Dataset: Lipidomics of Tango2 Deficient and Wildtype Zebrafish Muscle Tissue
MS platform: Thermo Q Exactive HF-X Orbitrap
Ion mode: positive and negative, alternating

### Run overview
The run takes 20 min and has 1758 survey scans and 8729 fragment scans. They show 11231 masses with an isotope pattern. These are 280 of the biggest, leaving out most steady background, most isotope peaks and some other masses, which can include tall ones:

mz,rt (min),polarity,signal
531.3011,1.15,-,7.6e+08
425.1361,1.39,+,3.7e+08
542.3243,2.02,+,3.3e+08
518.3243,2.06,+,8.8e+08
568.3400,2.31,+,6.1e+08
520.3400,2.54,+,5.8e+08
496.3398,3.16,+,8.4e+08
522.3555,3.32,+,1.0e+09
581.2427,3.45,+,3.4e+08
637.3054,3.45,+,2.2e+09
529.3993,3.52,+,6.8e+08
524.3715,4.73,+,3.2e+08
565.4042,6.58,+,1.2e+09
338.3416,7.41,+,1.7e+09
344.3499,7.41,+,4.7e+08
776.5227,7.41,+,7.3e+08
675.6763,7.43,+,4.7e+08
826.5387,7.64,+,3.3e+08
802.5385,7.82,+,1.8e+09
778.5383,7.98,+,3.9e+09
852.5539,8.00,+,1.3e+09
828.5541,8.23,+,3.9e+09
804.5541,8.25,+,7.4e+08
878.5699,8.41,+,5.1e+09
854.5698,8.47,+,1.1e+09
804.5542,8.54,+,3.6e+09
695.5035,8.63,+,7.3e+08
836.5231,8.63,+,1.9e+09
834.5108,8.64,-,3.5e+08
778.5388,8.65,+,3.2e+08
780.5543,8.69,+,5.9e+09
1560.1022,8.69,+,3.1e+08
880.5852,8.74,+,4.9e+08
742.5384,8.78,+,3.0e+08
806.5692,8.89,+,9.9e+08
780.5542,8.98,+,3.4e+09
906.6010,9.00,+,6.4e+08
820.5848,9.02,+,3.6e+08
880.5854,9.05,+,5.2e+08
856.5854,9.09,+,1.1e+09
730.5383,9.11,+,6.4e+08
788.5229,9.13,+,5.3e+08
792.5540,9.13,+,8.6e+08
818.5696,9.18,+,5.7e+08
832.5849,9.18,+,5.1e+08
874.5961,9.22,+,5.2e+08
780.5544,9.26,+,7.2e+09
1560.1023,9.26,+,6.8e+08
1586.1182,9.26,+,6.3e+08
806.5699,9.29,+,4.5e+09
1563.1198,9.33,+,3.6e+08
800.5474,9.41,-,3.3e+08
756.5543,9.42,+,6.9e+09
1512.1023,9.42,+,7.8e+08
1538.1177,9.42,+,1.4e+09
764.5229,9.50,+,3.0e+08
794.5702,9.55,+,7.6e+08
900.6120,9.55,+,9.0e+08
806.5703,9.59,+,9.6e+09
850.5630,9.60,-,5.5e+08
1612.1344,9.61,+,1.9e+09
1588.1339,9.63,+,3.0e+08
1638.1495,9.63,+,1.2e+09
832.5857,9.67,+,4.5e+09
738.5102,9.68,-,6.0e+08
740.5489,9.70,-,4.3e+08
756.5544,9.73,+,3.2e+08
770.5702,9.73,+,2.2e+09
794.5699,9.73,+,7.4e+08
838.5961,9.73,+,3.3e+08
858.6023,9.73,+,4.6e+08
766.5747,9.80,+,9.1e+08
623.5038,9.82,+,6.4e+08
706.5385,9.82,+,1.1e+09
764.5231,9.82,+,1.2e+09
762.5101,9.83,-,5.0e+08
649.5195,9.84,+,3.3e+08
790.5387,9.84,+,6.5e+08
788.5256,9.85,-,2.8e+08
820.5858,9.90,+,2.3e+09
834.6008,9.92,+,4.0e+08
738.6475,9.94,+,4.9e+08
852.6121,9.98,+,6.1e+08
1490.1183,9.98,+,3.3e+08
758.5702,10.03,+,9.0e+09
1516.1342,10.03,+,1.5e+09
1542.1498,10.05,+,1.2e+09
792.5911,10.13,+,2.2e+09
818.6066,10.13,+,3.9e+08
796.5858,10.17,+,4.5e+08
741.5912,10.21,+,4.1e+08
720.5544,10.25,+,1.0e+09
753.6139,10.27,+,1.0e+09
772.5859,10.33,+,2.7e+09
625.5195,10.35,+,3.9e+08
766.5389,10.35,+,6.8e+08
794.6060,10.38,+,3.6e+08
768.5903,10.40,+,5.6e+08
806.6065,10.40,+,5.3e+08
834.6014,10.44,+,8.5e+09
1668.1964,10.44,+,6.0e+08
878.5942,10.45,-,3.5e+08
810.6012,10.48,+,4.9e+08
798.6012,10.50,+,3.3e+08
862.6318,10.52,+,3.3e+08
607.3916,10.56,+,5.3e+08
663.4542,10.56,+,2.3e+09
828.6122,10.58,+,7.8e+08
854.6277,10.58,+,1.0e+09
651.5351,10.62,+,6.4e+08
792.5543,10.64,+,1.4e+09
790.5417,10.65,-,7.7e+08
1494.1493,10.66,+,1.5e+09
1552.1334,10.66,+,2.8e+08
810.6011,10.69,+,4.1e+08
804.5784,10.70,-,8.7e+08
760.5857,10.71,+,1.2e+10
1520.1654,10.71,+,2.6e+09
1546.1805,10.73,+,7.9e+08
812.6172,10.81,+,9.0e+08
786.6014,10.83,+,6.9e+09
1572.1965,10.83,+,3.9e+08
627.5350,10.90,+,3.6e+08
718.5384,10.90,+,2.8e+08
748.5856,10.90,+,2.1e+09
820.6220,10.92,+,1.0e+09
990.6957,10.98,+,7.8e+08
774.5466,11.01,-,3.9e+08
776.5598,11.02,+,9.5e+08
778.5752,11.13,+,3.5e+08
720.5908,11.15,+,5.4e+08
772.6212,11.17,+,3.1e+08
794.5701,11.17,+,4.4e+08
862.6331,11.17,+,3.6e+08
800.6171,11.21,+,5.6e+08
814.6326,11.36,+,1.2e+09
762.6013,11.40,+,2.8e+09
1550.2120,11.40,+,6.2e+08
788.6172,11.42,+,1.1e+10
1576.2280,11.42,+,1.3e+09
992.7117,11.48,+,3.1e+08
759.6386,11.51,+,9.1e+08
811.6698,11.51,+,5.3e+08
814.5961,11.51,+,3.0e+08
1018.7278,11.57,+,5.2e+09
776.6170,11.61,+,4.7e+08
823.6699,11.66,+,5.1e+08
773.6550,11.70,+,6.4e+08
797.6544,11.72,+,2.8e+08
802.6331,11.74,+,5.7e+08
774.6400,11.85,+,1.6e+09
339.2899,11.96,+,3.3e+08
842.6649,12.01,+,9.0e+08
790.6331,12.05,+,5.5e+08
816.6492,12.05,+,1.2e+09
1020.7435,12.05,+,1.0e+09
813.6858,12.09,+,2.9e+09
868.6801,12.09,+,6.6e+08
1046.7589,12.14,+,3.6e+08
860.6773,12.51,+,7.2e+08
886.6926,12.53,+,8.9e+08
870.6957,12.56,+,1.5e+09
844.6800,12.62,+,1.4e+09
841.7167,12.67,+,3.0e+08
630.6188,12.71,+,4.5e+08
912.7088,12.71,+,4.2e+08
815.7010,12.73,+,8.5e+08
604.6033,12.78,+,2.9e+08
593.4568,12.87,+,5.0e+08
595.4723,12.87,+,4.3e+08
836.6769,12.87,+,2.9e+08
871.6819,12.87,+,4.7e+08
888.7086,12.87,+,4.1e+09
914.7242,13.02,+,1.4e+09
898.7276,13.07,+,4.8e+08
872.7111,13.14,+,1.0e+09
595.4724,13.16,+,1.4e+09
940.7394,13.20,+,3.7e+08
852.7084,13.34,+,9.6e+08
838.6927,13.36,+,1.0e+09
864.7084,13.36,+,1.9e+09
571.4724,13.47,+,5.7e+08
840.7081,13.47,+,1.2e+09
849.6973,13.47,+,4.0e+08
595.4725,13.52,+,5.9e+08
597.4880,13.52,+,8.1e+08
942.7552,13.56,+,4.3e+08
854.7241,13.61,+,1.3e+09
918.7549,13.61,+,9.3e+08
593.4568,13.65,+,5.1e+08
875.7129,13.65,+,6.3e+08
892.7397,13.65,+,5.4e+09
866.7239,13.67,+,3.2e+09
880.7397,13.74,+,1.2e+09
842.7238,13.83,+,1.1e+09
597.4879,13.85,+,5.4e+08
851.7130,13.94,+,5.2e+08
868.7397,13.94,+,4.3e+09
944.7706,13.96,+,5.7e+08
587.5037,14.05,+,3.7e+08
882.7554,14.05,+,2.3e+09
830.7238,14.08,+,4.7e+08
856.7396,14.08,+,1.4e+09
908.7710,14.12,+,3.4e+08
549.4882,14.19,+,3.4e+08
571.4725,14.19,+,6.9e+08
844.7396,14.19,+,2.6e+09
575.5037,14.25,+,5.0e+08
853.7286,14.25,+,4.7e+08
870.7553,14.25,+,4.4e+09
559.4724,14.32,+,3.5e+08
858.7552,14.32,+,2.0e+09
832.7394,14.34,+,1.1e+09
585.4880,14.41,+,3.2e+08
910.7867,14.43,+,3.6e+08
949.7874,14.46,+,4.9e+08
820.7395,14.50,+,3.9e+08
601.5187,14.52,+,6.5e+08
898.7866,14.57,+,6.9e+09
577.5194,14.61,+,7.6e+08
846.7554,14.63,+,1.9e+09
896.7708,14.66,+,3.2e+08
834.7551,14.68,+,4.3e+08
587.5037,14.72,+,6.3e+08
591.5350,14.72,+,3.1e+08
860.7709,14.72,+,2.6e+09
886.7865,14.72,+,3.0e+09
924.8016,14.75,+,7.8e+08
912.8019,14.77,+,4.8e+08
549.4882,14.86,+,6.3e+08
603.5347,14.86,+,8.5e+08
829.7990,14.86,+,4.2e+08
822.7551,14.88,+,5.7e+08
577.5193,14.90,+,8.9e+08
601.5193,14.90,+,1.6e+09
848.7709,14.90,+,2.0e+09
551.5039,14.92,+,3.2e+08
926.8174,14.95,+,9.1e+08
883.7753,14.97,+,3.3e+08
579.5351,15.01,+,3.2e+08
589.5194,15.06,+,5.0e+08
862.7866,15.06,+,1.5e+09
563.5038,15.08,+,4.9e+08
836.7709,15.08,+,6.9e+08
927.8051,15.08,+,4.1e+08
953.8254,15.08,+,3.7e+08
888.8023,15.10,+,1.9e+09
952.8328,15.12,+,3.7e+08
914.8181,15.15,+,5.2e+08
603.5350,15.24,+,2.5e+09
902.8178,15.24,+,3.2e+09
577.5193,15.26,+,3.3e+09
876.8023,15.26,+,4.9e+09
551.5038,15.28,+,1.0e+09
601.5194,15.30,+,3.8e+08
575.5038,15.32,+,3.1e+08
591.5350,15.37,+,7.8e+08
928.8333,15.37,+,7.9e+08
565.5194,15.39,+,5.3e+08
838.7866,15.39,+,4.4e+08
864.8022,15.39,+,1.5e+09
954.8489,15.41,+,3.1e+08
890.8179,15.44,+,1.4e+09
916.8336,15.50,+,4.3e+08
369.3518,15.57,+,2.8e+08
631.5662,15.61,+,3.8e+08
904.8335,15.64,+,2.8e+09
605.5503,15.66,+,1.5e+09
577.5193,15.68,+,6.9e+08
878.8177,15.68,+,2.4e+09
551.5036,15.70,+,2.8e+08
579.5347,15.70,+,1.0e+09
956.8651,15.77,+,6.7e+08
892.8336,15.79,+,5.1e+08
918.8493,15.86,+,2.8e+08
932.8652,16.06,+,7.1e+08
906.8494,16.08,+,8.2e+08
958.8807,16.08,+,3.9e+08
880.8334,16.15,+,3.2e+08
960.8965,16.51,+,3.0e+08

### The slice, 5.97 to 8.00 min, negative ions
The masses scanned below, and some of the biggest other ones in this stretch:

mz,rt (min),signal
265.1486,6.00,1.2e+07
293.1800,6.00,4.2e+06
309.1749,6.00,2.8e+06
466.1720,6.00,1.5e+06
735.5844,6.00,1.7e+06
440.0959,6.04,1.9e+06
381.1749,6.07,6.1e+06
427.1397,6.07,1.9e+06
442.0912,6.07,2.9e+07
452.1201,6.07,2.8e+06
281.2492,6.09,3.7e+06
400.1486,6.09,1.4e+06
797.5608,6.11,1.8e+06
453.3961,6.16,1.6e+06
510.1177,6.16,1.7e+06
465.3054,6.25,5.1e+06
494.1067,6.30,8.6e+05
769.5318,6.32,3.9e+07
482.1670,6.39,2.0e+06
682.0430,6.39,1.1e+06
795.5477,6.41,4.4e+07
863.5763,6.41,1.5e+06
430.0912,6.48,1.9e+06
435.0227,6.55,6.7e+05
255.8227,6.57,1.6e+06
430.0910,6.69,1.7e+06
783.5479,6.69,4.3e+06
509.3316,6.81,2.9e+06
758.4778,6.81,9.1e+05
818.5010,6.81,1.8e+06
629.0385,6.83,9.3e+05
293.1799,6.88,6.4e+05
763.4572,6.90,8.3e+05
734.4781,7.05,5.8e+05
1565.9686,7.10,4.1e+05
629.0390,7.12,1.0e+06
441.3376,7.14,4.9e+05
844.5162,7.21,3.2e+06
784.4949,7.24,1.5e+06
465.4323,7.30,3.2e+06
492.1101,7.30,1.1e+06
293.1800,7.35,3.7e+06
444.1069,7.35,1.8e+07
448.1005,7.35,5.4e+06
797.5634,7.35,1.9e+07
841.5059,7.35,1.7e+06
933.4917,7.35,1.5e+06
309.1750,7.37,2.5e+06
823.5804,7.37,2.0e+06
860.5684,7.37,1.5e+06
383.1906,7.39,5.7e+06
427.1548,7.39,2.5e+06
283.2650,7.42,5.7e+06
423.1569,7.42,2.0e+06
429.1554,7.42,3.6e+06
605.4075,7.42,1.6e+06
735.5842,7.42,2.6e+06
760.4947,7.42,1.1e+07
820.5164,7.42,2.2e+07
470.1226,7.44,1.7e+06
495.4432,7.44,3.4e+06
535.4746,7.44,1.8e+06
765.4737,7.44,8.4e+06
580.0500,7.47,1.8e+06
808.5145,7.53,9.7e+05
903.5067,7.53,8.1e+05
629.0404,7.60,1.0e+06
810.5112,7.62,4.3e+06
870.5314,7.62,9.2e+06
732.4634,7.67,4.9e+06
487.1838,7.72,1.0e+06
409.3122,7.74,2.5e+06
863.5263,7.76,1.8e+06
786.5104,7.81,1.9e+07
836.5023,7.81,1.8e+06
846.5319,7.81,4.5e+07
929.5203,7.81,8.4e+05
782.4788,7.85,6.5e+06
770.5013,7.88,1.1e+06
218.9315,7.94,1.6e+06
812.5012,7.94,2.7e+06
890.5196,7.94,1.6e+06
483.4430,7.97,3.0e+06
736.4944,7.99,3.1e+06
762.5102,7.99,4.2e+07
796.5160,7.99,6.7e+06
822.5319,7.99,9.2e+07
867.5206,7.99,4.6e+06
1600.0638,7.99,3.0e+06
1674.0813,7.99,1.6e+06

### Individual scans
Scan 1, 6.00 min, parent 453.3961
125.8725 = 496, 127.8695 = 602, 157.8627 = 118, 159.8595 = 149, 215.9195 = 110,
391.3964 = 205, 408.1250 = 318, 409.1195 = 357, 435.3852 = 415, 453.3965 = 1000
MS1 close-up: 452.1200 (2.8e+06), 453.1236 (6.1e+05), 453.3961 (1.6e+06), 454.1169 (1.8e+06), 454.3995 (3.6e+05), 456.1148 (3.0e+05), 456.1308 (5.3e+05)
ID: Likely formula C28H54O4 ([M-H]-, ion C28H53O4-). Much of the strong signal is not assigned to this ion.

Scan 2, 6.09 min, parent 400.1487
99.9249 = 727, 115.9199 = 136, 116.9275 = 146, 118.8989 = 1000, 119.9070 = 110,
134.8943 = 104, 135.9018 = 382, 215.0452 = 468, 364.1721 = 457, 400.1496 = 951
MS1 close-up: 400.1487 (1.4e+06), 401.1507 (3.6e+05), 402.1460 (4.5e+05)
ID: Likely chromium adduct ion: CrC18H33O4Cl-. Confidence 0.57.

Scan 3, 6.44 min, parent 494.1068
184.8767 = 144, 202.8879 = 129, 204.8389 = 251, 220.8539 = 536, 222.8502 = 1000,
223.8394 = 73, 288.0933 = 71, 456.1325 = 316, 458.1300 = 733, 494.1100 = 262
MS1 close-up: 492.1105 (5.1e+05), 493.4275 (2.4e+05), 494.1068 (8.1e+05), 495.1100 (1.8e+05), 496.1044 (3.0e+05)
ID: Likely inorganic or metal-containing ion. Confidence 0.80.

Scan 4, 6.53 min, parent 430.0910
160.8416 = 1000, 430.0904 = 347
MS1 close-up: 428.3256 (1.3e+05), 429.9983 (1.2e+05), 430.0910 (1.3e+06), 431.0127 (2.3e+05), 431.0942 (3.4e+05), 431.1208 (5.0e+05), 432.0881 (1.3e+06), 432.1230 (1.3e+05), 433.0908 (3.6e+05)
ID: Likely inorganic or metal-containing ion. Confidence 0.80.

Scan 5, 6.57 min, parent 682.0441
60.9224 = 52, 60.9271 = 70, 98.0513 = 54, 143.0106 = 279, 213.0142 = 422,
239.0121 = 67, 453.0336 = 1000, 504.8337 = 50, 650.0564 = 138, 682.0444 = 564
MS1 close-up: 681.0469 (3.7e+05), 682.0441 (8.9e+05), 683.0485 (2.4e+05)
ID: Unknown.

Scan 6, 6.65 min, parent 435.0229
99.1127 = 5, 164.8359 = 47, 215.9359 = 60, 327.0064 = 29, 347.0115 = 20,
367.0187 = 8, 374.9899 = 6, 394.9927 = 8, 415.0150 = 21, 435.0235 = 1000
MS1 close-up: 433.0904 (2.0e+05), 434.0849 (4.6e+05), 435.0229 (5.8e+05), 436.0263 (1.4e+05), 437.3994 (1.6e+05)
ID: Likely inorganic or metal-containing ion. This scan alone may not settle the call. Confidence 0.78.

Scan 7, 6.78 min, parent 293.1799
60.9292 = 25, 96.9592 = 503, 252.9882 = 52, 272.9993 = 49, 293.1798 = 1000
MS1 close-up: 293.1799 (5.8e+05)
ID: Likely formula C14H30O4S ([M-H]-, ion C14H29O4S-).

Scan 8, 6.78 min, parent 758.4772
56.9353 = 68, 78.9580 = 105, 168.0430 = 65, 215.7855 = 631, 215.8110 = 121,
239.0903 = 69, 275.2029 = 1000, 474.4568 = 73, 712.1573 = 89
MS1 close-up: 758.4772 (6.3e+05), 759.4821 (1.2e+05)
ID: Tentative composition C43H69NO8P-. Confidence 0.59.
Chance of each structure for C43H70NO8P [M-H]-: CCC=CCC=CCC=CCC=CCCCCC(=O)OCC(O)COP(=O)(O)OCCNC(=O)CCCC=CCC=CCC=CCC=CCCCCC: 0.11 | none of these: 0.89
Annotated peaks: m/z 168.0430 C4H11NO4P- | m/z 275.2029 C18H27O2-

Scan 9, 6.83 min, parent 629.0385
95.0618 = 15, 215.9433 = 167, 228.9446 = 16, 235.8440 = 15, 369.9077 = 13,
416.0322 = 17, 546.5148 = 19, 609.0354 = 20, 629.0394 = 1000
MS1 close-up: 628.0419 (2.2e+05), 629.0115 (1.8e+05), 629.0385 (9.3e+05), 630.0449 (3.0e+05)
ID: Likely inorganic or metal-containing ion. Confidence 0.65.

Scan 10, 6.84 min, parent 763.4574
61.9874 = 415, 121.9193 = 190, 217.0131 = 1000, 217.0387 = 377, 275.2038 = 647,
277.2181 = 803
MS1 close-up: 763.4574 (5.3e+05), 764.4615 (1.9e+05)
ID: Tentative composition C42H68O10P-. Confidence 0.69.
Annotated peaks: m/z 217.0131 C4H10O8P- | m/z 275.2038 C18H27O2- | m/z 277.2181 C18H29O2-

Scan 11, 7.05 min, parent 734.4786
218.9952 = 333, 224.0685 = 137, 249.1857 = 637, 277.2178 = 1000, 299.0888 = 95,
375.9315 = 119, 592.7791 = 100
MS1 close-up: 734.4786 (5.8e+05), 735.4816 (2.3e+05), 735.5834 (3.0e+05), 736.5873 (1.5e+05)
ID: Likely formula C41H70NO8P ([M-H]-, ion C41H69NO8P-).

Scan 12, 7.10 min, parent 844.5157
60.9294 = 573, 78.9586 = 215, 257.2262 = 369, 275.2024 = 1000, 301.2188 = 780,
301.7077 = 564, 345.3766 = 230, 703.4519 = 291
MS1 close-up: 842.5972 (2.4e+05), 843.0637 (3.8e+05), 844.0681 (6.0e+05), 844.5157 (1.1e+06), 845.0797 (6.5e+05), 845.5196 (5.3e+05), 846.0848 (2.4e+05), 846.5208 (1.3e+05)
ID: Probably PC 38:9, C46H74NO8P, as [M+HCOO]-. This scan alone may not settle the call. Confidence 0.74. The spectrum may be mixed.
Annotated peaks: m/z 78.9586 O3P- | m/z 275.2024 C18H27O2- | m/z 301.2188 C20H29O2- | m/z 703.4519 C44H64O5P-

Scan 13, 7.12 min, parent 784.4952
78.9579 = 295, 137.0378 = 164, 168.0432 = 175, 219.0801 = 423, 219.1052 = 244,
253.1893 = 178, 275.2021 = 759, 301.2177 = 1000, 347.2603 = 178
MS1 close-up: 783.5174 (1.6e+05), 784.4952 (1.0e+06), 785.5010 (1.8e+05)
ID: Likely formula C45H72NO8P ([M-H]-, ion C45H71NO8P-). This scan alone may not settle the call. Confidence 0.92.
Chance of each structure for C45H72NO8P [M-H]-: CCC=CCC=CCC=CCC=CCC=CCCCC(=O)OCC(COP(=O)(O)OCCN(C)C)OC(=O)CCCCC=CCC=CCC=CCC=CCC: 0.16 | CCC=CCC=CCC=CCC=CCC=CCCCC(=O)OC(COC(=O)CCCCC=CCC=CCC=CCC=CCC)COP(=O)(O)OCCN(C)C: 0.14 | none of these: 0.70
Annotated peaks: m/z 137.0378 C4H10O3P- | m/z 168.0432 C4H11NO4P- | m/z 219.0801 C9H16O4P- | m/z 275.2021 C18H27O2- | m/z 301.2177 C20H29O2- | m/z 347.2603 C22H35O3-

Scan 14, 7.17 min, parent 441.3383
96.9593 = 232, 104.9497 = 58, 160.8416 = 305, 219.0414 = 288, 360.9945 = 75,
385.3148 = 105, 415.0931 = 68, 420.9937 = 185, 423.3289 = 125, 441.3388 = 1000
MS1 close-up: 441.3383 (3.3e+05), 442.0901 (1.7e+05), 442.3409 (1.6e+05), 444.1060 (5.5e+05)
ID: Tentative composition C29H45O3-.

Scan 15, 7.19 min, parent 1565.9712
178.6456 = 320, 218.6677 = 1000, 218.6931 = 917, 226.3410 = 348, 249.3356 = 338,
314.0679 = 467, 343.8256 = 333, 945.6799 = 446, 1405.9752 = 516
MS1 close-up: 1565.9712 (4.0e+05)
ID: Tentative composition C88H143O19P2-. Much of the strong signal is not assigned to this ion.

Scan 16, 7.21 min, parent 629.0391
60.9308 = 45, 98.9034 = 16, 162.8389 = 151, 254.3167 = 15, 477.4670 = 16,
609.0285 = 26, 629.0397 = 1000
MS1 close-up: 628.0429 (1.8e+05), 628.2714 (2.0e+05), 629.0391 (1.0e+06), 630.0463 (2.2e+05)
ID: Likely inorganic or metal-containing ion. Confidence 0.80.

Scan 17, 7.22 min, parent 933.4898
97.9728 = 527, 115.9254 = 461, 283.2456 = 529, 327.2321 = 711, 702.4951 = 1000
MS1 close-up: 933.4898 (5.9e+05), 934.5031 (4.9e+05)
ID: Tentative composition C46H79O15P2-. This scan alone may not settle the call. Confidence 0.71.
Chance of each structure for C44H76O13P2 [M+CH3COO]-: PGP(18:3n3/20:3n9), CCC=CCC=CCC=CCCCCCCCC(=O)OCC(COP(=O)(O)OCC(O)COP(=O)(O)O)OC(=O)CCCC=CCC=CCC=CCCCCCCCC: 0.08 | PGP(18:3n6/20:3n9), CCCCCC=CCC=CCC=CCCCCC(=O)OCC(COP(=O)(O)OCC(O)COP(=O)(O)O)OC(=O)CCCC=CCC=CCC=CCCCCCCCC: 0.04 | CCCCCC=CCC=CCC=CCC=CCCCC(=O)OC(COC(=O)CCCCCCCC=CCC=CCCCCC)COP(=O)(O)OCC(O)COP(=O)(O)O: 0.04 | CCC=CCC=CCC=CCC=CCC=CCC=CCCC(=O)OC(COC(=O)CCCCCCCCCCCCCCC)COP(=O)(O)OCC(O)COP(=O)(O)O: 0.04 | CCC=CCC=CCC=CCCCCCCCC(=O)OCC(COP(=O)(O)OCC(O)COP(=O)(O)O)OC(=O)CCCCCCC=CCC=CCC=CCCCCC: 0.04 | none of these: 0.76
Annotated peaks: m/z 327.2321 C15H36O5P-

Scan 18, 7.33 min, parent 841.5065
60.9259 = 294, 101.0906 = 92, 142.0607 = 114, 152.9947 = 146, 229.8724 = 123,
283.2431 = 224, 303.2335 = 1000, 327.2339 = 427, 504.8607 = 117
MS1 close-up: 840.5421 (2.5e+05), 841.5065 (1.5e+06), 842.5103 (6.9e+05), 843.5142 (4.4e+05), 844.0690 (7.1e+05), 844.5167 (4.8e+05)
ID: Likely formula C48H75O10P ([M-H]-, ion C48H74O10P-). This scan alone may not settle the call. Confidence 0.75.
Annotated peaks: m/z 303.2335 C20H31O2- | m/z 327.2339 C22H31O2-

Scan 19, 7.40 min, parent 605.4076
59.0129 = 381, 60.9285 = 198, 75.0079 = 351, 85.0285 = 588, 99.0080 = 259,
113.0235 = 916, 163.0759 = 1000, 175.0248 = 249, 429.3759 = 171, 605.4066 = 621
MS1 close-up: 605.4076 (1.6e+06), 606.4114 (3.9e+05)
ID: Composition C35H57O8-; not identified further. This scan alone may not settle the call.

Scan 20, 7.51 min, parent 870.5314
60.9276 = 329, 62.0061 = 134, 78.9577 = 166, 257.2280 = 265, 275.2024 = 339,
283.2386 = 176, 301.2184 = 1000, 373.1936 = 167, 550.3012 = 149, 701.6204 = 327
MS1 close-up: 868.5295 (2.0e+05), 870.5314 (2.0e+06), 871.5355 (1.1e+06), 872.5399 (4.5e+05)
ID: Tentatively the lipid PC 40:10 (C48H76NO8P, [M+HCOO]-). Confidence 0.62.
Annotated peaks: m/z 257.2280 C19H29- | m/z 275.2024 C18H27O2- | m/z 301.2184 C20H29O2-

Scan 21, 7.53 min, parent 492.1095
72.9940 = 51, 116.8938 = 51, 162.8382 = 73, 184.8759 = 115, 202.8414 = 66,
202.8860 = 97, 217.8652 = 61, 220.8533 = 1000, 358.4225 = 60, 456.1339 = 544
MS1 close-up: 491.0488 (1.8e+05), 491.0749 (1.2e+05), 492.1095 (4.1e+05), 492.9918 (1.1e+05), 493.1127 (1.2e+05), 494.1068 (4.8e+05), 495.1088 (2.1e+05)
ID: Losses from the precursor: HCl to 456.1339. Small ions: 72.9940 C2HO3-.

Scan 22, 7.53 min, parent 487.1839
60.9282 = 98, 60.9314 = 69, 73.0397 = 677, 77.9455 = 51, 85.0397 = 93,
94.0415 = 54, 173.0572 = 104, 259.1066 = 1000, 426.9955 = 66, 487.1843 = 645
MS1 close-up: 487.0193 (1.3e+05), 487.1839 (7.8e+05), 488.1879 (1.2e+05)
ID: Small ions: 173.0572 C6H9N2O4-, 94.0415 C4H4N3-.

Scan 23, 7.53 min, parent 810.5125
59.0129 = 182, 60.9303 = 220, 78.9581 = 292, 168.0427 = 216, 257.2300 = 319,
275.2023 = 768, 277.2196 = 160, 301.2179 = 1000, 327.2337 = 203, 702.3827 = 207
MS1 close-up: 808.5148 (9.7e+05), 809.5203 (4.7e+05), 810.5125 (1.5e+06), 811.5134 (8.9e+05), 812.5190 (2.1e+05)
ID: Tentative composition C47H73NO8P-. This ion alone may not settle the call. Confidence 0.55.
Annotated peaks: m/z 168.0427 C8H8O4-• | m/z 275.2023 C18H27O2- | m/z 277.2196 C18H29O2- | m/z 301.2179 C20H29O2- | m/z 327.2337 C22H31O2-

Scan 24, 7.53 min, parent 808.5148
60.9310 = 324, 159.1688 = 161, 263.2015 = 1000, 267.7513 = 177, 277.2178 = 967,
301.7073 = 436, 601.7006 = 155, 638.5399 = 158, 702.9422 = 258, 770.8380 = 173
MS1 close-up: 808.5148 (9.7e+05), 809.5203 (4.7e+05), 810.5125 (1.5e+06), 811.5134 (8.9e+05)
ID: Tentative composition C44H75NO10P-.

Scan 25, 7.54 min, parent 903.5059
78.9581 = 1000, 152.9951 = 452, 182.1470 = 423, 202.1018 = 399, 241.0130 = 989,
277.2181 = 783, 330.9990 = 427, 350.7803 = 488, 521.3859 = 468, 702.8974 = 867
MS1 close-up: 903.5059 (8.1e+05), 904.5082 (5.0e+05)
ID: Composition C49H76O13P-; not identified further. This scan alone may not settle the call.

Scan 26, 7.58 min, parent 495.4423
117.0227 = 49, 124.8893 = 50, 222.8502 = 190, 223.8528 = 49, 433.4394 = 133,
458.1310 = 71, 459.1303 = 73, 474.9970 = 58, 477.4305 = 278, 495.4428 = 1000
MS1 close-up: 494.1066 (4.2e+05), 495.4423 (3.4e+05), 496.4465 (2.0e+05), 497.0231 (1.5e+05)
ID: Tentative composition C31H59O4-. This scan alone may not settle the call.

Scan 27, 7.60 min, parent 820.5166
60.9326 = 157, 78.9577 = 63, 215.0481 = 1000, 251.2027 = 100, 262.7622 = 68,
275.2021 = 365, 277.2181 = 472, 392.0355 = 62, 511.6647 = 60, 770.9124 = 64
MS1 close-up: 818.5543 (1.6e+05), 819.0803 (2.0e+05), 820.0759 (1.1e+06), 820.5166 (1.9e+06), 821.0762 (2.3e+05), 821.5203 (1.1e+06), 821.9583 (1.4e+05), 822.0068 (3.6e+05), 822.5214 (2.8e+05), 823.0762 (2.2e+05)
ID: Likely formula C44H74NO8P ([M+HCOO]-, ion C45H75NO10P-). This scan alone may not settle the call. Confidence 0.77.
Annotated peaks: m/z 215.0481 C9H12O4P- | m/z 251.2027 C16H27O2- | m/z 275.2021 C18H27O2- | m/z 277.2181 C18H29O2-

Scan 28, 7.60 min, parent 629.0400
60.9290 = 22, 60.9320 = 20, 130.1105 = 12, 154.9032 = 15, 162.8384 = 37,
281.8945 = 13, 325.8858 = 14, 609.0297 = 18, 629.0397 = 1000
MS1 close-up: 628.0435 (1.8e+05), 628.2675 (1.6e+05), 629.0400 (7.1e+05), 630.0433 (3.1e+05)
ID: Likely inorganic or metal-containing ion. Confidence 0.65.

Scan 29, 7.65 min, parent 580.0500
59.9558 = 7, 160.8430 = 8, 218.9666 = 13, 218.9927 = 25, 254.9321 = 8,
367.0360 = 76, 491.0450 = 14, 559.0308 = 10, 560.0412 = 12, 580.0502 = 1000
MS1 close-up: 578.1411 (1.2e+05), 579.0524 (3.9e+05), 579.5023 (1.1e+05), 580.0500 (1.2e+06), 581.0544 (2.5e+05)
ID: Ranked ion formulas (unconfirmed): C16H24NO18P2- 0.32.

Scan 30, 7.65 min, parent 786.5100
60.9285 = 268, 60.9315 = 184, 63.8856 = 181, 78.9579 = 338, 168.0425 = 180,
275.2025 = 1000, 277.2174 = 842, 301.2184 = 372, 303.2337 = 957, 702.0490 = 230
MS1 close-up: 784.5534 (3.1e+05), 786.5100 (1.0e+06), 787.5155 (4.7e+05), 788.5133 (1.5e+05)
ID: Composition C45H73NO8P-; not identified further. This scan alone may not settle the call.

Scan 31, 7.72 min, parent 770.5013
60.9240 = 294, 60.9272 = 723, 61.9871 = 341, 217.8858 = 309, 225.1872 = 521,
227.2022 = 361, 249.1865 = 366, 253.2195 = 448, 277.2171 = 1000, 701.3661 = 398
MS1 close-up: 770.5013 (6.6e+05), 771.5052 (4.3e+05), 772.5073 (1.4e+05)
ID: Tentative composition C41H73NO10P-. This scan alone may not settle the call.

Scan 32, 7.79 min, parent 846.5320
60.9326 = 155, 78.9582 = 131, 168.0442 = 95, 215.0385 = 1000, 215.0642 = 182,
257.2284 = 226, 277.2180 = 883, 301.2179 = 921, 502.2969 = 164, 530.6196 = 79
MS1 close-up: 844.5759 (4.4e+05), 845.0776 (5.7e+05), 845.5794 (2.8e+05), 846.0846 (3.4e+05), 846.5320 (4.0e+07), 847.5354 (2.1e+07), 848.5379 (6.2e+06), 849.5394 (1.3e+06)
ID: Probably PC 38:8, C46H76NO8P, as [M+HCOO]-. Confidence 0.80.
Annotated peaks: m/z 168.0442 C4H11NO4P- | m/z 257.2284 C19H29- | m/z 277.2180 C18H29O2- | m/z 301.2179 C20H29O2- | m/z 502.2969 C25H45NO7P-

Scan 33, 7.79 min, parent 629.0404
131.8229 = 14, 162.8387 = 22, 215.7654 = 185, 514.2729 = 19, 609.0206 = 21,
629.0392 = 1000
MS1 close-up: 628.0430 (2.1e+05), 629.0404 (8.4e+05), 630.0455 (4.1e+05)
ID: Likely inorganic or metal-containing ion. Confidence 0.65.

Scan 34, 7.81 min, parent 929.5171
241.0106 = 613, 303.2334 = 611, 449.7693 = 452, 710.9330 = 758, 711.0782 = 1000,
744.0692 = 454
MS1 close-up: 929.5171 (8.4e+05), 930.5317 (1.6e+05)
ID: Composition C51H78O13P-; not identified further. This scan alone may not settle the call. Much of the strong signal is not assigned to this ion.

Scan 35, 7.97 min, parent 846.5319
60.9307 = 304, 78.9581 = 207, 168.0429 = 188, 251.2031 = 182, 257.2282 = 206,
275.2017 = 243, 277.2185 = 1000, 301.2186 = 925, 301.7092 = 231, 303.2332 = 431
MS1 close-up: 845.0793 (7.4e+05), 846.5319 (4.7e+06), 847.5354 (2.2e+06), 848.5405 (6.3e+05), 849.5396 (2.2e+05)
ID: Likely formula C46H76NO8P ([M+HCOO]-, ion C47H77NO10P-). Confidence 0.88.
Annotated peaks: m/z 168.0429 C4H11NO4P- | m/z 251.2031 C16H27O2- | m/z 257.2282 C19H29- | m/z 277.2185 C18H29O2- | m/z 301.2186 C20H29O2- | m/z 303.2332 C20H31O2-

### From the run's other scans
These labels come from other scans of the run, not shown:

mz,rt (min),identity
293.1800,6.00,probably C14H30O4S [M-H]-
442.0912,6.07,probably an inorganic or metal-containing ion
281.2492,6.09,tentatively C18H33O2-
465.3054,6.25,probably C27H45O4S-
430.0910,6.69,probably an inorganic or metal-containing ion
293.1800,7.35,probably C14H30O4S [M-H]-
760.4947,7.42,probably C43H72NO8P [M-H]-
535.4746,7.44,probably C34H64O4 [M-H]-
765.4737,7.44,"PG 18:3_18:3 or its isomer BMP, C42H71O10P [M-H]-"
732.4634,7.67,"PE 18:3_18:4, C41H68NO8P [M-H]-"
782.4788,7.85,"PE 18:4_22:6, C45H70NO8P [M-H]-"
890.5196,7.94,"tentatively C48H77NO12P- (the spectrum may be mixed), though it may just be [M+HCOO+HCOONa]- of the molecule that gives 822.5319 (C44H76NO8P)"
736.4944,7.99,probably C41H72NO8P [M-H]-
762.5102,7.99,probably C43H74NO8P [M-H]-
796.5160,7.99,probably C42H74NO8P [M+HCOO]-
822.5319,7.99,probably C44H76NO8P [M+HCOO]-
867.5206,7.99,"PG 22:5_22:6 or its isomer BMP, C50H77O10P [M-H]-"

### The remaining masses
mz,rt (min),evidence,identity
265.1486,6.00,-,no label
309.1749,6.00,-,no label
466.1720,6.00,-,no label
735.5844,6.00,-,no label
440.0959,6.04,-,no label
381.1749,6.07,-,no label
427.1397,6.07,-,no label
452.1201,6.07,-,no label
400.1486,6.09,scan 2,probably a chromium adduct ion
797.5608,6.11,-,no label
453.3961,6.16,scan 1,probably C28H54O4 [M-H]- (the spectrum may be mixed)
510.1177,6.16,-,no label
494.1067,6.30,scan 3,probably an inorganic or metal-containing ion
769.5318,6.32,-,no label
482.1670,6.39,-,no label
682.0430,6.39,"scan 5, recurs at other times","no label (perhaps background, or a peak's tail)"
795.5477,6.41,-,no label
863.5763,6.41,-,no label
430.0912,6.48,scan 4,probably an inorganic or metal-containing ion
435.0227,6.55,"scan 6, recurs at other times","probably an inorganic or metal-containing ion (perhaps background, or a peak's tail)"
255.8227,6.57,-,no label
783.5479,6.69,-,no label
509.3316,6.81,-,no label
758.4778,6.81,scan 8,tentatively C43H69NO8P-
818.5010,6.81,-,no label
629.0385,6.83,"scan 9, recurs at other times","probably an inorganic or metal-containing ion (perhaps background, or a peak's tail)"
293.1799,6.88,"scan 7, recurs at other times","probably C14H30O4S [M-H]- (perhaps background, or a peak's tail)"
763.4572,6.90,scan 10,tentatively C42H68O10P-
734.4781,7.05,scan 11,probably C41H70NO8P [M-H]-
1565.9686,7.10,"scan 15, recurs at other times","tentatively C88H143O19P2- (the spectrum may be mixed) (perhaps background, or a peak's tail)"
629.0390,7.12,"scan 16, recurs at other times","probably an inorganic or metal-containing ion (perhaps background, or a peak's tail)"
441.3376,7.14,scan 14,tentatively C29H45O3-
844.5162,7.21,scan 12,"likely PC 38:9, C46H74NO8P [M+HCOO]- (the spectrum may be mixed)"
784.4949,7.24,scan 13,probably C45H72NO8P [M-H]-
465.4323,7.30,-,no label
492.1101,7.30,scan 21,no label
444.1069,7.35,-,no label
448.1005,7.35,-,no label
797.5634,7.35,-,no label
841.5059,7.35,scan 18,probably C48H75O10P [M-H]-
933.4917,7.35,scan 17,tentatively C46H79O15P2-
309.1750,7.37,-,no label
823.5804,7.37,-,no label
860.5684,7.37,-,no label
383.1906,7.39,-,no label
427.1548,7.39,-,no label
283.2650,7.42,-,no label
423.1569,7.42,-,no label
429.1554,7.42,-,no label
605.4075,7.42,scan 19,probably C35H57O8-
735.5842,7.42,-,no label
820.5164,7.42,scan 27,probably C44H74NO8P [M+HCOO]-
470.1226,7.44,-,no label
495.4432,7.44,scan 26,tentatively C31H59O4-
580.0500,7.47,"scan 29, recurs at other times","no label (perhaps background, or a peak's tail)"
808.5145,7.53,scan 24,tentatively C44H75NO10P-
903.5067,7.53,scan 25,probably C49H76O13P-
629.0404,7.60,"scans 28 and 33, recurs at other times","probably an inorganic or metal-containing ion (perhaps background, or a peak's tail)"
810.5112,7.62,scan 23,tentatively C47H73NO8P-
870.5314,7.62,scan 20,"tentatively PC 40:10, C48H76NO8P [M+HCOO]-"
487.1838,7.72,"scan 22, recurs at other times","no label (perhaps background, or a peak's tail)"
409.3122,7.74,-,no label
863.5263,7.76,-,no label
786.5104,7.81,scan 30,probably C45H73NO8P-
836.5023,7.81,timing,probably [M+Cl]- of the molecule that gives 846.5319 (likely PC 38:8)
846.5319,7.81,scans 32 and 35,"likely PC 38:8, C46H76NO8P [M+HCOO]-"
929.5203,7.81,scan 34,probably C51H78O13P- (the spectrum may be mixed)
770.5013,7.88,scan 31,tentatively C41H73NO10P-
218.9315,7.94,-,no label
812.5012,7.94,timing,probably [M+Cl]- of the molecule that gives 822.5319 (C44H76NO8P)
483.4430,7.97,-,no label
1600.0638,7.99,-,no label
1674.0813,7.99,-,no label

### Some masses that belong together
- At 7.81 min, 2 masses probably come from one molecule, likely PC 38:8 (C46H76NO8P): 846.5319 [M+HCOO]- and 836.5023 [M+Cl]-.
- At 7.99 min, 2 masses probably come from one molecule, C44H76NO8P: 822.5319 [M+HCOO]- and 812.5012 [M+Cl]-.